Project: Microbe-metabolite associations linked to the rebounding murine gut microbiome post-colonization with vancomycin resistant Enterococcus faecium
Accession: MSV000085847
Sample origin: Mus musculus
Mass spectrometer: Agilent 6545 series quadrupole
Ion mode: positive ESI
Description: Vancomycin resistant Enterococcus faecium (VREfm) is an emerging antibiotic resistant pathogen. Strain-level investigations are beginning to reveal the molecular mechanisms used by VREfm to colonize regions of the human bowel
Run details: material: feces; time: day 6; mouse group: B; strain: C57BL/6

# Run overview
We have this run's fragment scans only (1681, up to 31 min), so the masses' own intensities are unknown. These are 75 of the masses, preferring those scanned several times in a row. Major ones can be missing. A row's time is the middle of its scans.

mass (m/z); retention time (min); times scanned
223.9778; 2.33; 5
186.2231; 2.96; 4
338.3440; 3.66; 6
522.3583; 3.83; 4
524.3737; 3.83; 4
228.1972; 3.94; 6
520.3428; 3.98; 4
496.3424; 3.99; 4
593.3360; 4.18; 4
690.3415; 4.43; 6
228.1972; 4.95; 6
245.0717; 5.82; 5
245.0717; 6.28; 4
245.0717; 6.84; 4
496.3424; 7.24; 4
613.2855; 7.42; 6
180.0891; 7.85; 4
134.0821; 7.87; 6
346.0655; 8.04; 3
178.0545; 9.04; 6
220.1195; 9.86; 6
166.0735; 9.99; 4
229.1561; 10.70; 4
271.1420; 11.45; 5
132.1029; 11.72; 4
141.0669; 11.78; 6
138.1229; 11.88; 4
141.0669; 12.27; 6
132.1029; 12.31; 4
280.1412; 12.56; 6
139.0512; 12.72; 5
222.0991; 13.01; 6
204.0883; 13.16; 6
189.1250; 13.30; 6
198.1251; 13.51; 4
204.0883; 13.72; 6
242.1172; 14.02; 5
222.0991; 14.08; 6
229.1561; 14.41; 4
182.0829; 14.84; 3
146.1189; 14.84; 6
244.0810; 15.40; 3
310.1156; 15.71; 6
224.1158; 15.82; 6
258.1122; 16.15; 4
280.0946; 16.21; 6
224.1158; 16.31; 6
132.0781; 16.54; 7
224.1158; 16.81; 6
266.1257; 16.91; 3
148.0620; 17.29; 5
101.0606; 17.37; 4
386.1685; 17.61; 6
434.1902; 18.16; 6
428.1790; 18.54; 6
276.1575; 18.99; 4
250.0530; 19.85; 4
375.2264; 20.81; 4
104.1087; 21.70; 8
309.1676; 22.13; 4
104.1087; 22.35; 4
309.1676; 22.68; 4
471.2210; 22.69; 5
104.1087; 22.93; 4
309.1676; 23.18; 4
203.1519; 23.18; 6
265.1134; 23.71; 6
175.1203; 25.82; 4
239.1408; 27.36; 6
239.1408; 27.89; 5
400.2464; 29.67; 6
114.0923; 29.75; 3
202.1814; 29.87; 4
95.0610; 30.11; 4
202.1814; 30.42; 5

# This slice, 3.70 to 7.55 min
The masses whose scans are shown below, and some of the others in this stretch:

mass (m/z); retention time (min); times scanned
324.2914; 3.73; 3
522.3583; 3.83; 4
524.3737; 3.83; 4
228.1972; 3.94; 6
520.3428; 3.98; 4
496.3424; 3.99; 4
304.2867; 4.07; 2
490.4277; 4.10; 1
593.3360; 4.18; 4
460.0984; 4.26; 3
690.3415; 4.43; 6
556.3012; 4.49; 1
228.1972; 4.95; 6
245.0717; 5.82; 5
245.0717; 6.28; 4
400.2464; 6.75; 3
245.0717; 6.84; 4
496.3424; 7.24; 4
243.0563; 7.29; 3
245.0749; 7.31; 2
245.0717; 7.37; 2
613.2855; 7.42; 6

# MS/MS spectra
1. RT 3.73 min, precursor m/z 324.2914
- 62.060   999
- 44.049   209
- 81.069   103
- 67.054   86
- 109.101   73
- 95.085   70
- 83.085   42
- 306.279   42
[M+H]+ of NAE 18:2, C20H37NO2.
Annotated peaks: 44.049 C2H6N+; 62.060 C2H8NO+; 67.054 C5H7+; 81.069 C6H9+; 83.085 C6H11+; 95.085 C7H11+; 109.101 C8H13+; 306.279 C20H36NO+ (loss of H2O)

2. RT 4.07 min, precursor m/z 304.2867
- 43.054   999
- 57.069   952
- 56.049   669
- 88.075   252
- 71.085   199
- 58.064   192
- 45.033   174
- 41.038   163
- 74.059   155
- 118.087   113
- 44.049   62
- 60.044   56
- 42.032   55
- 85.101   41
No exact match. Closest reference: 2,2'-(Tetradecylimino)diethanol, CCCCCCCCCCCCCCN(CCO)CCO ([M+H]+ 302.3054), shifted by +1.9793 (+O -CH2). 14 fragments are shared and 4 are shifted. That gives C17H37NO3 ([M+H]+). The scaffold is a hypothesis.
Annotated peaks: 41.038 C3H5+; 43.054 C3H7+; 44.049 C2H6N+; 45.033 C2H5O+; 56.049 C3H6N+; 57.069 C4H9+; 58.064 C3H8N+; 60.044 C2H6NO+; 71.085 C5H11+; 85.101 C6H13+; 88.075 C4H10NO+

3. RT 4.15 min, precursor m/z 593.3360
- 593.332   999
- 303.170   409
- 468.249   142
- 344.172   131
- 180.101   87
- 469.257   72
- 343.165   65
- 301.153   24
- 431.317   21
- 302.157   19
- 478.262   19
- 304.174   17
C33H45N4O6+; most likely C33H44N4O6 as [M+H]+. No structure assigned. Class: Tetrapyrroles and derivatives.
Annotated peaks: 180.101 C10H14NO2+; 301.153 C17H21N2O3+; 303.170 C17H23N2O3+; 343.165 C19H23N2O4+; 344.172 C19H24N2O4+•; 468.249 C26H34N3O5+; 469.257 C28H37O6+; 593.332 C33H45N4O6+ (precursor)
Chance of each structure for C33H44N4O6 [M+H]+: Urobilinogen, CCC1=C(C)C(Cc2[nH]c(Cc3[nH]c(CC4NC(=O)C(C)=C4CC)c(C)c3CCC(=O)O)c(CCC(=O)O)c2C)NC1=O (62%); CCC1=C(C)C(Cc2[nH]c(Cc3[nH]c(CC4NC(=O)C(CC)=C4C)c(C)c3CCC(=O)O)c(CCC(=O)O)c2C)NC1=O (6%); something else (32%)

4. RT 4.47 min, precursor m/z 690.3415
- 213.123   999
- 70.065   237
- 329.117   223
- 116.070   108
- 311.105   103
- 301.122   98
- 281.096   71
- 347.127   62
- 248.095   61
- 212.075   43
The ion is C30H52N5O11S+.
Annotated peaks: 70.065 C4H8N+; 116.070 C5H10NO2+; 213.123 C10H17N2O3+; 248.095 C10H18NO4S+

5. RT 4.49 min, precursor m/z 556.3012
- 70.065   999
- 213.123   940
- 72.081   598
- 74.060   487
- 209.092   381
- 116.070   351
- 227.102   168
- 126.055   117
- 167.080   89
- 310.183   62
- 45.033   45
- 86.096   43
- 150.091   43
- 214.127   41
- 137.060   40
C25H42N5O9+; most likely C25H41N5O9 as [M+H]+. No structure assigned.
Annotated peaks: 45.033 C2H5O+; 70.065 C4H8N+; 72.081 C4H10N+; 74.060 C3H8NO+; 86.096 C5H12N+; 116.070 C5H10NO2+; 126.055 C6H8NO2+; 137.060 C8H9O2+; 150.091 C9H12NO+; 209.092 C10H13N2O3+; 213.123 C10H17N2O3+; 227.102 C10H15N2O4+
Chance of each structure for C25H41N5O9 [M+H]+: CC(=O)NC(C(=O)NC(C(=O)NC(C(=O)N1CCCC1C(=O)N1CCCC1C(=O)O)C(C)C)C(C)O)C(C)O (in silico) (20%); something else (80%)

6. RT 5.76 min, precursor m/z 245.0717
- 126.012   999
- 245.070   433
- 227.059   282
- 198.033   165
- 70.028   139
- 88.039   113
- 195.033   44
Tentatively CON=C(C(=O)NCCO)c1csc(N)n1 (C8H12N4O3S, [M+H]+).
Annotated peaks: 70.028 C3H4NO+; 88.039 C3H6NO2+; 126.012 C4H4N3S+; 195.033 C7H7N4OS+; 198.033 C7H8N3O2S+ (loss of CH5NO); 227.059 C8H11N4O2S+ (loss of H2O); 245.070 C8H13N4O3S+ (precursor)
Chance of each structure for C8H12N4O3S [M+H]+: CON=C(C(=O)NCCO)c1csc(N)n1 (54%); something else (46%)

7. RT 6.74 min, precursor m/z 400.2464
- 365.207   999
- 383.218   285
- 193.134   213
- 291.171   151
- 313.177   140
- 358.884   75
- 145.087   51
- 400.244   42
C19H34N3O6+; most likely C19H30N2O6 as [M+NH4]+. No structure assigned.
Annotated peaks: 145.087 C7H13O3+; 193.134 C11H17N2O+; 291.171 C16H23N2O3+; 313.177 C18H23N3O2+•; 365.207 C19H29N2O5+ (loss of H2O + NH3); 383.218 C19H31N2O6+ (loss of NH3); 400.244 C19H34N3O6+ (precursor)

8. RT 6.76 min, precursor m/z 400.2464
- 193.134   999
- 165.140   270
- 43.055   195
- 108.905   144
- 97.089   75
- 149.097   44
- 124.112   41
C19H34N3O6+; most likely C19H30N2O6 as [M+NH4]+. No structure assigned. This scan alone may not settle the call.
Annotated peaks: 43.055 C3H7+; 124.112 C8H14N+; 193.134 C11H17N2O+

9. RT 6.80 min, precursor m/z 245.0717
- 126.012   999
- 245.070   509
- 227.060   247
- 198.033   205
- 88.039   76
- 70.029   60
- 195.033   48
Tentatively CON=C(C(=O)NCCO)c1csc(N)n1 (C8H12N4O3S, [M+H]+).
Annotated peaks: 70.029 C3H4NO+; 88.039 C3H6NO2+; 126.012 C4H4N3S+; 195.033 C7H7N4OS+; 198.033 C7H8N3O2S+ (loss of CH5NO); 227.060 C8H11N4O2S+ (loss of H2O); 245.070 C8H13N4O3S+ (precursor)
Chance of each structure for C8H12N4O3S [M+H]+: CON=C(C(=O)NCCO)c1csc(N)n1 (54%); something else (46%)

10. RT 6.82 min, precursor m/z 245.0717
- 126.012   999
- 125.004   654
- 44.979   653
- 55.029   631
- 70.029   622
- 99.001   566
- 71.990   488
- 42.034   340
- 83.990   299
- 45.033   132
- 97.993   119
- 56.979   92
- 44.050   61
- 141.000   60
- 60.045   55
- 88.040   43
C8H13N4O3S+; most likely C8H12N4O3S as [M+H]+. No structure assigned.
Annotated peaks: 42.034 C2H4N+; 44.050 C2H6N+; 44.979 CHS+; 45.033 C2H5O+; 55.029 C2H3N2+; 56.979 C2HS+; 60.045 C2H6NO+; 70.029 C3H4NO+; 71.990 C2H2NS+; 83.990 C3H2NS+; 88.040 C3H6NO2+; 97.993 C3H2N2S+•; 99.001 C3H3N2S+; 125.004 C4H3N3S+•; 126.012 C4H4N3S+; 141.000 C6H5O2S+
Chance of each structure for C8H12N4O3S [M+H]+: CON=C(C(=O)NCCO)c1csc(N)n1 (46%); something else (54%)

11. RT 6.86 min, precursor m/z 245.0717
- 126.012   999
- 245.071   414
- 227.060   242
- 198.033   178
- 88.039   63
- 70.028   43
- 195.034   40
Tentatively CON=C(C(=O)NCCO)c1csc(N)n1 (C8H12N4O3S, [M+H]+).
Annotated peaks: 70.028 C3H4NO+; 88.039 C3H6NO2+; 126.012 C4H4N3S+; 195.034 C7H7N4OS+; 198.033 C7H8N3O2S+ (loss of CH5NO); 227.060 C8H11N4O2S+ (loss of H2O); 245.071 C8H13N4O3S+ (precursor)
Chance of each structure for C8H12N4O3S [M+H]+: CON=C(C(=O)NCCO)c1csc(N)n1 (54%); something else (46%)

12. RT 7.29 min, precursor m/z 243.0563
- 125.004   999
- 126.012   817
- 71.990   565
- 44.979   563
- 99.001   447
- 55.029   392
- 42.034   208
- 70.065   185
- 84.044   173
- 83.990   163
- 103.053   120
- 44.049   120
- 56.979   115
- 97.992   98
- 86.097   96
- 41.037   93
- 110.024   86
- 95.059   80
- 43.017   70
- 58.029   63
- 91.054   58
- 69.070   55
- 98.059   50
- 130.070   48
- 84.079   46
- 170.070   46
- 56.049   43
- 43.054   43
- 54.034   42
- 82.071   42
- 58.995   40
Tentatively CON=C(C(=O)NCC=O)c1csc(N)n1 (C8H10N4O3S, [M+H]+). Class: Azoles.
Annotated peaks: 42.034 C2H4N+; 43.017 C2H3O+; 43.054 C3H7+; 44.049 C2H6N+; 44.979 CHS+; 54.034 C3H4N+; 55.029 C2H3N2+; 56.049 C3H6N+; 56.979 C2HS+; 58.029 C2H4NO+; 58.995 C2H3S+; 69.070 C5H9+; 70.065 C4H8N+; 71.990 C2H2NS+; 83.990 C3H2NS+; 84.044 C4H6NO+; 95.059 C5H7N2+; 98.059 C5H8NO+; 99.001 C3H3N2S+; 110.024 C5H4NO2+; 125.004 C4H3N3S+•; 126.012 C4H4N3S+
Chance of each structure for C8H10N4O3S [M+H]+: CON=C(C(=O)NCC=O)c1csc(N)n1 (65%); something else (35%)

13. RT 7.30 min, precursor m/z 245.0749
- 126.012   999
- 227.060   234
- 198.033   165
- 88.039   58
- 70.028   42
C8H13N4O3S+; most likely C8H12N4O3S as [M+H]+. No structure assigned.
Annotated peaks: 70.028 C3H4NO+; 88.039 C3H6NO2+; 126.012 C4H4N3S+; 198.033 C7H8N3O2S+ (loss of CH5NO); 227.060 C8H11N4O2S+ (loss of H2O)

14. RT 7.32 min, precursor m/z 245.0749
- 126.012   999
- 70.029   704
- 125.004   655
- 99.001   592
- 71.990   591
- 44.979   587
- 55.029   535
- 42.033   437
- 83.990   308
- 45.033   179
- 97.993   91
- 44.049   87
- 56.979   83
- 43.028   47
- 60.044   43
Small ions: 70.029 C3H4NO+, 55.029 C2H3N2+, 45.033 C2H5O+, 44.049 C2H6N+, 42.033 C2H4N+.

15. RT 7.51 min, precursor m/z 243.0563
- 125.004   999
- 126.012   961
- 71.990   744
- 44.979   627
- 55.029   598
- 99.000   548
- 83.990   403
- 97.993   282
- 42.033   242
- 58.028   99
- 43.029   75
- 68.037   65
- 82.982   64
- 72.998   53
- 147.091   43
Tentatively CON=C(C(=O)NCC=O)c1csc(N)n1 (C8H10N4O3S, [M+H]+). Class: Azoles.
Annotated peaks: 42.033 C2H4N+; 44.979 CHS+; 55.029 C2H3N2+; 71.990 C2H2NS+; 83.990 C3H2NS+; 97.993 C3H2N2S+•; 99.000 C3H3N2S+; 125.004 C4H3N3S+•; 126.012 C4H4N3S+
Chance of each structure for C8H10N4O3S [M+H]+: CON=C(C(=O)NCC=O)c1csc(N)n1 (68%); something else (32%)

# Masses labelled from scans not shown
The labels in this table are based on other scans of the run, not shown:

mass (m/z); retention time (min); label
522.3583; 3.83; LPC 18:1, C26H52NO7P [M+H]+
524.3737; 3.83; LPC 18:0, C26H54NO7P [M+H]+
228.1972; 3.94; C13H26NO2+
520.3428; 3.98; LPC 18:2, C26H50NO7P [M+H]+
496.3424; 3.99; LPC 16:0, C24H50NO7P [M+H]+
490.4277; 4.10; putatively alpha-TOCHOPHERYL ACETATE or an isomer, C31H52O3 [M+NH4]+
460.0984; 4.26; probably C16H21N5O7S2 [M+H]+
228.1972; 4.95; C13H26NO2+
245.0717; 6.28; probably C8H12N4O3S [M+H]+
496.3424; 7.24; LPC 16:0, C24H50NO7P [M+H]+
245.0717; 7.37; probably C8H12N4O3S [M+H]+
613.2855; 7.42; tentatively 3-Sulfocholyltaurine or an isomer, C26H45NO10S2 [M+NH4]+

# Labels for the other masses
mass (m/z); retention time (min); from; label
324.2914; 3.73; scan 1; NAE 18:2, C20H37NO2 [M+H]+
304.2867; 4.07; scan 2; probably C17H37NO3 [M+H]+
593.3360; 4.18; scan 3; probably C33H44N4O6 [M+H]+
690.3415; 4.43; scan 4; C30H52N5O11S+
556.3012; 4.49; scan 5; probably C25H41N5O9 [M+H]+
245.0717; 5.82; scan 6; tentatively CON=C(C(=O)NCCO)c1csc(N)n1, C8H12N4O3S [M+H]+
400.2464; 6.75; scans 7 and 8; probably C19H30N2O6 [M+NH4]+
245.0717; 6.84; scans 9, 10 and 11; tentatively CON=C(C(=O)NCCO)c1csc(N)n1, C8H12N4O3S [M+H]+
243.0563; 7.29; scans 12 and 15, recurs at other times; tentatively CON=C(C(=O)NCC=O)c1csc(N)n1, C8H10N4O3S [M+H]+ (perhaps background, or a peak's tail)
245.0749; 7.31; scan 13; probably C8H12N4O3S [M+H]+